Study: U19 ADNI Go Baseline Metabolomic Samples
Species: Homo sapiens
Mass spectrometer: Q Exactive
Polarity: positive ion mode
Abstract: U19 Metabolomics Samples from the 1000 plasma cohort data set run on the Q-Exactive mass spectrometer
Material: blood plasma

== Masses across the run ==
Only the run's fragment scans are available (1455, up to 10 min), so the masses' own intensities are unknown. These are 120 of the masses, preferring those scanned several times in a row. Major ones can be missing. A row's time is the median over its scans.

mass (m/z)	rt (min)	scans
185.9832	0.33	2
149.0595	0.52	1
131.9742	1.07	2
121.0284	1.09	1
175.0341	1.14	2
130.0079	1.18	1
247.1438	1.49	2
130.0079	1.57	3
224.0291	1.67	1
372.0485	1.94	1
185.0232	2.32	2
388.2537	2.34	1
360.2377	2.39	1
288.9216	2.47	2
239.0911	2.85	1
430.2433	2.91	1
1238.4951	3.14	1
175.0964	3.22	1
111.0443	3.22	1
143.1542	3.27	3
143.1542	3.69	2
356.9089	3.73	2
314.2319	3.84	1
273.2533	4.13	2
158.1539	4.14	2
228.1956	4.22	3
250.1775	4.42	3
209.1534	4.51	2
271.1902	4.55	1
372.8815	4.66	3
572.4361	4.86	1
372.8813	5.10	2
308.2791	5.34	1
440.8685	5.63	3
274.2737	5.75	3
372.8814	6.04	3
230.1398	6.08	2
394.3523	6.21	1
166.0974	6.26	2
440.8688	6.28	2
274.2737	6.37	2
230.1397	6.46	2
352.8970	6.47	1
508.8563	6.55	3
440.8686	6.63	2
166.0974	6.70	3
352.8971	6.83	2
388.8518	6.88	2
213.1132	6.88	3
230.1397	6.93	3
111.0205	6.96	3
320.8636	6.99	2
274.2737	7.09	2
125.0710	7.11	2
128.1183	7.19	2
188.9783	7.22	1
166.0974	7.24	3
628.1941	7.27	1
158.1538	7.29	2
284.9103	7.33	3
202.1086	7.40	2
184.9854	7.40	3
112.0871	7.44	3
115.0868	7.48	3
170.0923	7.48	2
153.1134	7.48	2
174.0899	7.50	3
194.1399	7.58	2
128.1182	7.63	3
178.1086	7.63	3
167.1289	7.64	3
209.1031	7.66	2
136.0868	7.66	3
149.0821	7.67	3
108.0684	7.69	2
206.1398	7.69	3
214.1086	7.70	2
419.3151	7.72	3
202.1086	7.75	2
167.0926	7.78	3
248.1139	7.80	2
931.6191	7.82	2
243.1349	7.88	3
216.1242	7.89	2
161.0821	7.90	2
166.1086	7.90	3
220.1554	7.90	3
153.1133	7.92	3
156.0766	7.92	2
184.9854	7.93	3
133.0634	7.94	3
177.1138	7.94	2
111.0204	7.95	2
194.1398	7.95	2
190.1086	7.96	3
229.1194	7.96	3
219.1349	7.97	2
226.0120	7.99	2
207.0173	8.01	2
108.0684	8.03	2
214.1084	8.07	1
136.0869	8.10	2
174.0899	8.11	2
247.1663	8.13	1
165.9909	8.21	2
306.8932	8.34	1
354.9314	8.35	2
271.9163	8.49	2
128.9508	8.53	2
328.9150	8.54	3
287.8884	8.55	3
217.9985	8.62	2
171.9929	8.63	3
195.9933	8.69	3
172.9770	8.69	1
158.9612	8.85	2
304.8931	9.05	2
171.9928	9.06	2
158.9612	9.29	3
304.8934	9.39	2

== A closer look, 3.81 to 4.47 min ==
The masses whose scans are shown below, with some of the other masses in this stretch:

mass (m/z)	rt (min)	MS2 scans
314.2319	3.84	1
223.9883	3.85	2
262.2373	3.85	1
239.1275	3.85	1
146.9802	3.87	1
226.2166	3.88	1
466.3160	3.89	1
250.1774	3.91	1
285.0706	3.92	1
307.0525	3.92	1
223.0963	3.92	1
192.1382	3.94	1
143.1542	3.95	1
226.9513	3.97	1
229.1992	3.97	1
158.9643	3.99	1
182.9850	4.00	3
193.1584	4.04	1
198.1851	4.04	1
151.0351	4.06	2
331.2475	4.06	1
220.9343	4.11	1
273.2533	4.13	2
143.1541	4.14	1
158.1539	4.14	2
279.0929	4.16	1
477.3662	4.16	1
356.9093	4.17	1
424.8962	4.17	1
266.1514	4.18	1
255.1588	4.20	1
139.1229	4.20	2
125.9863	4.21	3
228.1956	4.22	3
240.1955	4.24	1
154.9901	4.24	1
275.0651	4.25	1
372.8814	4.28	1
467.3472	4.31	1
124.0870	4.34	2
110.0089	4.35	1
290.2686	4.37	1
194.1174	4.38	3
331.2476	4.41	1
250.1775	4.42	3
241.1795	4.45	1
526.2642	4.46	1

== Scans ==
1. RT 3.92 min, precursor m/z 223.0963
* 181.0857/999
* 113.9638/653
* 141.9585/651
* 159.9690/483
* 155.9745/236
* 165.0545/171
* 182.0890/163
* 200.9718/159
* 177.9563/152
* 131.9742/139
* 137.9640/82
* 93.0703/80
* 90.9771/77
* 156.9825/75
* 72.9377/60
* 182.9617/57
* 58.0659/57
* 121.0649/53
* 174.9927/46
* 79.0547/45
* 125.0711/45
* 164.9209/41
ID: C12H15O4+; most likely C12H14O4 as [M+H]+. No structure assigned. Much of the strong signal is not assigned to this ion.

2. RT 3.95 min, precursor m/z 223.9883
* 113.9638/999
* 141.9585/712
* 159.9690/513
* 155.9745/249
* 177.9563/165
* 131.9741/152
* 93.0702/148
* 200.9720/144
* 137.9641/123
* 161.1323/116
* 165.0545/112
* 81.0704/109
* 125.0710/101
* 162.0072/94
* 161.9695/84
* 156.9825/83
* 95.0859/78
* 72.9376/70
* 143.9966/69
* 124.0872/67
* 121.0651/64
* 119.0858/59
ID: Likely inorganic or metal-containing ion.

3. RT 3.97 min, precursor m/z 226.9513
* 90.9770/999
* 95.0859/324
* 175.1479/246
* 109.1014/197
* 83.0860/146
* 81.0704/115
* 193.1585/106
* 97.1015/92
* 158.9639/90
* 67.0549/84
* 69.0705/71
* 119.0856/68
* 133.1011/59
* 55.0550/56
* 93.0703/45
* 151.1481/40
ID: Likely salt cluster ion.

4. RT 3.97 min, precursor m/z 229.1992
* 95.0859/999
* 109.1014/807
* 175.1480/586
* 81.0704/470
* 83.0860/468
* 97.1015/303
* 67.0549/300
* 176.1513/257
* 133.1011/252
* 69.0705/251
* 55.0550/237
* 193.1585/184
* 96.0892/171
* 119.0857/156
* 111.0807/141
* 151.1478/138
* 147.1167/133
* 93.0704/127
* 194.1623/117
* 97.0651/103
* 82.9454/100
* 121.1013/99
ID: The ion is C13H26NO2+. Likely class: Fatty Acyls. What was isolated is the M+1 isotope of that ion.

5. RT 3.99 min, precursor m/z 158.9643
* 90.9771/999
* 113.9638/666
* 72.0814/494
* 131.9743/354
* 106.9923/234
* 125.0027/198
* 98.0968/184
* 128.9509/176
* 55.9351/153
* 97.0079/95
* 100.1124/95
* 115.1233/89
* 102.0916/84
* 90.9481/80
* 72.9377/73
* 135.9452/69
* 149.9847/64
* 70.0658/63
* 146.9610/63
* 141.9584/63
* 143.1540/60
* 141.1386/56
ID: Likely salt cluster ion. A better scan would help confirm this.

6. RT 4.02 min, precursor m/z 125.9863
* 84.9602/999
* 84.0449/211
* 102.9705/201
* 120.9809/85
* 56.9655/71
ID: Reads as calcium adduct ion (CaC3H4NO2+).

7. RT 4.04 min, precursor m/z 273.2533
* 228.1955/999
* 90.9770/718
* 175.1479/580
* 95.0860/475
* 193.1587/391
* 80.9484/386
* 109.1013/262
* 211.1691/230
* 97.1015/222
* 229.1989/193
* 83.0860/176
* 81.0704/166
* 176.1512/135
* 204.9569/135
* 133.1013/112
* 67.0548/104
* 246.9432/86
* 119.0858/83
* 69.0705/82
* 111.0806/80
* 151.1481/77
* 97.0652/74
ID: Precursor loses C2H7N to 228.1955. Small ions: 151.1481 C11H19+, 97.1015 C7H13+, 83.0860 C6H11+.

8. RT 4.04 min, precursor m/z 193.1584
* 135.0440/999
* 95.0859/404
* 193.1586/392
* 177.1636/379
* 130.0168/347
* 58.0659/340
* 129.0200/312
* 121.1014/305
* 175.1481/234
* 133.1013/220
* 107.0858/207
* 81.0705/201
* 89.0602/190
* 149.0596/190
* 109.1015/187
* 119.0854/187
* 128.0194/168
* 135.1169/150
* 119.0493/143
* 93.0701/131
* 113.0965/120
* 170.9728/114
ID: The ion is C13H21O+. May be an in-source fragment.

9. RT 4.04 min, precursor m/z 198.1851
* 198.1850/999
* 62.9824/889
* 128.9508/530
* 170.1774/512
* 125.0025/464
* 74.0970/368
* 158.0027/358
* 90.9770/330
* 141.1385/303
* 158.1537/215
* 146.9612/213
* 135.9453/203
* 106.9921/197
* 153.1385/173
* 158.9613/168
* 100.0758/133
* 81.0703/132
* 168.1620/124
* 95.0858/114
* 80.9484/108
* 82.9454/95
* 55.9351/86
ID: Tentative composition C12H24NO+. The call may need more than this one scan. Much of the strong signal is not assigned to this ion.

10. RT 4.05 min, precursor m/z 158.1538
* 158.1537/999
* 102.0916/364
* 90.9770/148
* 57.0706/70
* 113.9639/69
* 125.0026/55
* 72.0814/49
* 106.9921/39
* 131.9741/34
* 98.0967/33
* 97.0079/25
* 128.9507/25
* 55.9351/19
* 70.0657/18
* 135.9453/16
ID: C9H20NO+; most likely C9H19NO as [M+H]+. No structure assigned.
Candidates for C9H19NO [M+H]+, with the chance of each: N-(2-methylpropyl)pentanamide, CCCCC(=O)NCC(C)C: 11%; 3-methyl-N-(2-methylpropyl)butanamide, CC(C)CNC(=O)CC(C)C: 8%; N,N-dibutylformamide, CCCCN(C=O)CCCC: 4%; not listed: 77%
Assigned peaks: 57.0706 C4H9+; 70.0657 C4H8N+ loss of C5H12O; 72.0814 C4H10N+ loss of C5H10O; 98.0967 C6H12N+ loss of C3H8O; 102.0916 C5H12NO+ loss of C4H8; 158.1537 C9H20NO+ (precursor)

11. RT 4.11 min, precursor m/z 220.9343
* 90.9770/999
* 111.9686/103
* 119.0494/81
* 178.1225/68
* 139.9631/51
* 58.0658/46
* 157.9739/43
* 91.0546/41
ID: Likely inorganic or metal-containing ion.

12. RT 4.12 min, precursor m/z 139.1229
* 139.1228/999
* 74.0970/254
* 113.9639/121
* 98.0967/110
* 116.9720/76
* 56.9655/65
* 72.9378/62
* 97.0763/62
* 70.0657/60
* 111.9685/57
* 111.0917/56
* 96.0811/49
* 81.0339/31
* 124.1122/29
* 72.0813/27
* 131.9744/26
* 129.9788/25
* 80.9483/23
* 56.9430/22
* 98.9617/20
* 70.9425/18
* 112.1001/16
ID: Tentative composition C8H15N2+. The call may need more than this one scan.
Assigned peaks: 70.0657 C4H8N+ loss of C4H7N; 72.0813 C4H10N+ loss of C4H5N; 74.0970 C4H12N+ loss of C4H3N; 96.0811 C6H10N+ loss of C2H5N; 97.0763 C5H9N2+ loss of C3H6; 98.0967 C6H12N+ loss of C2H3N; 111.0917 C6H11N2+ loss of C2H4; 139.1228 C8H15N2+ (precursor)

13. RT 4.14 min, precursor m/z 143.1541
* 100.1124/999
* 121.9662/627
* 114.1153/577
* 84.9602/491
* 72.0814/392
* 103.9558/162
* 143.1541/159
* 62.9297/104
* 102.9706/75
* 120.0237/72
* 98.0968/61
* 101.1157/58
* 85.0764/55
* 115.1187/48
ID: C8H19N2+; most likely C8H18N2 as [M+H]+. No structure assigned.
Assigned peaks: 72.0814 C4H10N+ loss of C4H9N; 85.0764 C4H9N2+ loss of C4H10; 98.0968 C6H12N+ loss of C2H7N; 100.1124 C6H14N+ loss of C2H5N; 143.1541 C8H19N2+ (precursor)

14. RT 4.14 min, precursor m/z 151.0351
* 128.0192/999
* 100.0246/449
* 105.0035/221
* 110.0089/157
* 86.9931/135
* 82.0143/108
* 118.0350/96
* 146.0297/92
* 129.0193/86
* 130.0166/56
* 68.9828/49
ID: Reads as magnesium adduct ion (MgC5H7N2O2+).

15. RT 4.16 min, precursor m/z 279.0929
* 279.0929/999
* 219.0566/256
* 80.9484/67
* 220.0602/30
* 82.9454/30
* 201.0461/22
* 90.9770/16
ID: The ion is C18H16OP+. A better scan would help confirm this.

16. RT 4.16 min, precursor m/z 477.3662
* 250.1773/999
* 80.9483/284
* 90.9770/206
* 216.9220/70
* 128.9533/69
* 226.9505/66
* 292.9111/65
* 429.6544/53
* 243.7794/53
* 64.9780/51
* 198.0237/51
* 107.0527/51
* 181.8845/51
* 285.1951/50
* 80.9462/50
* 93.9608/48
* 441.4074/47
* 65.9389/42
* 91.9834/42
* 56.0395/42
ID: [2M+Na]+ of C13H25NO2; a weak lead is 13-aminotridec-8-enoic acid, NCCCCC=CCCCCCCC(=O)O or something close to it. Likely class: Fatty Acyls. This ion alone may not settle the call.
Assigned peaks: 250.1773 C13H25NNaO2+

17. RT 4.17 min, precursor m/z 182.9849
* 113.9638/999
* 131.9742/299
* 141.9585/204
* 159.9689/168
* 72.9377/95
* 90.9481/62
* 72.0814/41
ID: Likely inorganic or metal-containing ion.

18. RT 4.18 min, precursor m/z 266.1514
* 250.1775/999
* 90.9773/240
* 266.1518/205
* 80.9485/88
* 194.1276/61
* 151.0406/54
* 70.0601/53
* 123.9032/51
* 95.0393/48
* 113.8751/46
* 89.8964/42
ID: Elutes with scan 16, and together they fit one molecule, C13H25NO2, as [2M+Na]+ there and [M+K]+ here. That would make the ion C13H25KNO2+.

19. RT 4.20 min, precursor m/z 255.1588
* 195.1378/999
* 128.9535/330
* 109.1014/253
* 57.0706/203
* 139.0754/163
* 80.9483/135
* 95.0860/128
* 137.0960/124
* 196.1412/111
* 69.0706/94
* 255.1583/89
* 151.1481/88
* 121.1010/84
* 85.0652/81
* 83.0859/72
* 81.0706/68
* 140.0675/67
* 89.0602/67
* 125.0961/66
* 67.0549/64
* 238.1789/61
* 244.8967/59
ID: C14H23O4+; most likely C14H22O4 as [M+H]+. No structure assigned.
Assigned peaks: 57.0706 C4H9+; 67.0549 C5H7+; 69.0706 C5H9+; 81.0706 C6H9+; 83.0859 C6H11+; 85.0652 C5H9O+; 95.0860 C7H11+; 109.1014 C8H13+; 121.1010 C9H13+; 125.0961 C8H13O+; 137.0960 C9H13O+; 139.0754 C8H11O2+; 151.1481 C11H19+; 195.1378 C12H19O2+ loss of C2H4O2; 255.1583 C14H23O4+ (precursor)

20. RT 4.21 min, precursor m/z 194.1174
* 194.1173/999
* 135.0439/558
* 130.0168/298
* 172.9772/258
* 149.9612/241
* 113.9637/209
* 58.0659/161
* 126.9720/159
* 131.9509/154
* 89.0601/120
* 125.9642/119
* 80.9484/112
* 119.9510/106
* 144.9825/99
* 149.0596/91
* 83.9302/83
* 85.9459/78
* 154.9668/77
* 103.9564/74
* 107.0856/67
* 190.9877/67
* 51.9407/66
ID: The ion is C11H16NO2+. A better scan would help confirm this.

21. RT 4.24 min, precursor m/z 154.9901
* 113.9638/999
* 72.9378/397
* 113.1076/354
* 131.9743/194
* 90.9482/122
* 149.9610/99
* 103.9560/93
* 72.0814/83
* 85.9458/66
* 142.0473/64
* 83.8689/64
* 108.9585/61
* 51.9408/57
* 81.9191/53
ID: Likely inorganic or metal-containing ion.

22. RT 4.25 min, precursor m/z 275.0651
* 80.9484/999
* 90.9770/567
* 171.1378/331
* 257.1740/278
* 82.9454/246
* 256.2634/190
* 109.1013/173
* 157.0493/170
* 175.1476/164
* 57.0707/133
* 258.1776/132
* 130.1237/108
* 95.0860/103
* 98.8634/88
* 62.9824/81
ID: Small ions: 95.0860 C7H11+.

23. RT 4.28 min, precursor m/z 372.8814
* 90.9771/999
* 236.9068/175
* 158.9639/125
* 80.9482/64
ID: Likely inorganic or metal-containing ion.

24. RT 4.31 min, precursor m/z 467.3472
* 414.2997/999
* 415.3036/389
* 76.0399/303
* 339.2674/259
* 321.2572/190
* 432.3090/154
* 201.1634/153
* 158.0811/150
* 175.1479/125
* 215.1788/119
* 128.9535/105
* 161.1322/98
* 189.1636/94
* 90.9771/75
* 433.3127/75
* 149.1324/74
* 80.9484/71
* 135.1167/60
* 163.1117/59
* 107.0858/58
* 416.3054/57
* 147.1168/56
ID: [M+NH4]+ of C26H43NO5; probably Glycoursodeoxycholic acid, CC(CCC(=O)NCC(=O)O)C1CCC2C3C(O)CC4CC(O)CCC4(C)C3CCC12C or a near isomer. Likely class: Steroids and steroid derivatives.
Assigned peaks: 76.0399 C2H6NO2+; 107.0858 C8H11+; 135.1167 C10H15+; 147.1168 C11H15+; 149.1324 C11H17+; 158.0811 C7H12NO3+; 161.1322 C12H17+; 163.1117 C11H15O+; 175.1479 C13H19+; 189.1636 C14H21+; 201.1634 C15H21+; 215.1788 C16H23+; 321.2572 C24H33+; 414.2997 C26H40NO3+ loss of 2 H2O + NH3

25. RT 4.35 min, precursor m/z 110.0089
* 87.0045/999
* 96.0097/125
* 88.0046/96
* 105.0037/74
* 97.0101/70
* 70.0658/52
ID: Reads as magnesium adduct ion (MgC3H4NO2+).

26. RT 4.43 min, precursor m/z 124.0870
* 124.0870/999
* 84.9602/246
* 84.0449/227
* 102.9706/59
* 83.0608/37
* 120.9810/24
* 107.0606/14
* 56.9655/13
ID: Tentative composition C6H10N3+. The call may need more than this one scan.

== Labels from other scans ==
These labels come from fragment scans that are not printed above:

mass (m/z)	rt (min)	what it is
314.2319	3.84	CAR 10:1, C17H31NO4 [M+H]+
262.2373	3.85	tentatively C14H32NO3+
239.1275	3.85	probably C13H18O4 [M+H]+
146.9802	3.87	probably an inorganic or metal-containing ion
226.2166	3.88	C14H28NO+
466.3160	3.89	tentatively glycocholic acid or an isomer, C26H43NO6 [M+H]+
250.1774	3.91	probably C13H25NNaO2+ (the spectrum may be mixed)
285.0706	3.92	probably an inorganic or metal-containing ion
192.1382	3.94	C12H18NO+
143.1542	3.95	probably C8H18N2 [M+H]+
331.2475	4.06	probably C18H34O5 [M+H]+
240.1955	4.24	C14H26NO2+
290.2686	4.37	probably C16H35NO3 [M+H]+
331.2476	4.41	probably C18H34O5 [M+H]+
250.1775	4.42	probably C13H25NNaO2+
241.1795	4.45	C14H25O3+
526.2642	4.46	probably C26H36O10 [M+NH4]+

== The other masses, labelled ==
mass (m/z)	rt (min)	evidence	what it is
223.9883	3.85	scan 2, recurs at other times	probably an inorganic or metal-containing ion (perhaps background, or a peak's tail)
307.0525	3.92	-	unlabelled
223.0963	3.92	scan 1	probably C12H14O4 [M+H]+ (the spectrum may be mixed)
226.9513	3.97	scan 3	probably a salt cluster ion
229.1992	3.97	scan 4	perhaps an isotope peak of C13H26NO2+
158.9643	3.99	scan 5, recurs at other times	probably a salt cluster ion (perhaps background, or a peak's tail)
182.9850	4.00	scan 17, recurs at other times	probably an inorganic or metal-containing ion (perhaps background, or a peak's tail)
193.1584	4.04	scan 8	probably C13H21O+
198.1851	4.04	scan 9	tentatively C12H24NO+ (the spectrum may be mixed)
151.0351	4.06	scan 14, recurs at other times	probably a magnesium adduct ion (perhaps background, or a peak's tail)
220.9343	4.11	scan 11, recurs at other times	probably an inorganic or metal-containing ion (perhaps background, or a peak's tail)
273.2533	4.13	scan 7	unlabelled
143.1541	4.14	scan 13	probably C8H18N2 [M+H]+
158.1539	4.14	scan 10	probably C9H19NO [M+H]+
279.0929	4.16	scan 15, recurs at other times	probably C18H16OP+ (perhaps background, or a peak's tail)
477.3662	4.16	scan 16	tentatively 13-aminotridec-8-enoic acid or an isomer, C13H25NO2 [2M+Na]+
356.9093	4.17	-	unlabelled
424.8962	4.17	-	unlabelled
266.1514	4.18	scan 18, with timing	probably [M+K]+ of the molecule that gives 477.3662 (tentatively 13-aminotridec-8-enoic acid or an isomer)
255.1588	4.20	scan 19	probably C14H22O4 [M+H]+
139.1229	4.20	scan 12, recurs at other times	tentatively C8H15N2+ (perhaps background, or a peak's tail)
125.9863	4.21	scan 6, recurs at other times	probably a calcium adduct ion (perhaps background, or a peak's tail)
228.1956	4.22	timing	probably [M+H]+ of the molecule that gives 477.3662 (tentatively 13-aminotridec-8-enoic acid or an isomer)
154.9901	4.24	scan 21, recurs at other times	probably an inorganic or metal-containing ion (perhaps background, or a peak's tail)
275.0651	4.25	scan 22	unlabelled
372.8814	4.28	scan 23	probably an inorganic or metal-containing ion
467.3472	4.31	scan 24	likely Glycoursodeoxycholic acid or an isomer, C26H43NO5 [M+NH4]+
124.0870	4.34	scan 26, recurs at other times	tentatively C6H10N3+ (perhaps background, or a peak's tail)
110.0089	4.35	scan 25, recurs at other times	probably a magnesium adduct ion (perhaps background, or a peak's tail)
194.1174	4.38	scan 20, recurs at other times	probably C11H16NO2+ (perhaps background, or a peak's tail)

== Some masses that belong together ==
- At 4.16 min, 3 masses probably come from one molecule, tentatively 13-aminotridec-8-enoic acid or an isomer (C13H25NO2): 477.3662 [2M+Na]+, 228.1956 [M+H]+ and 266.1514 [M+K]+.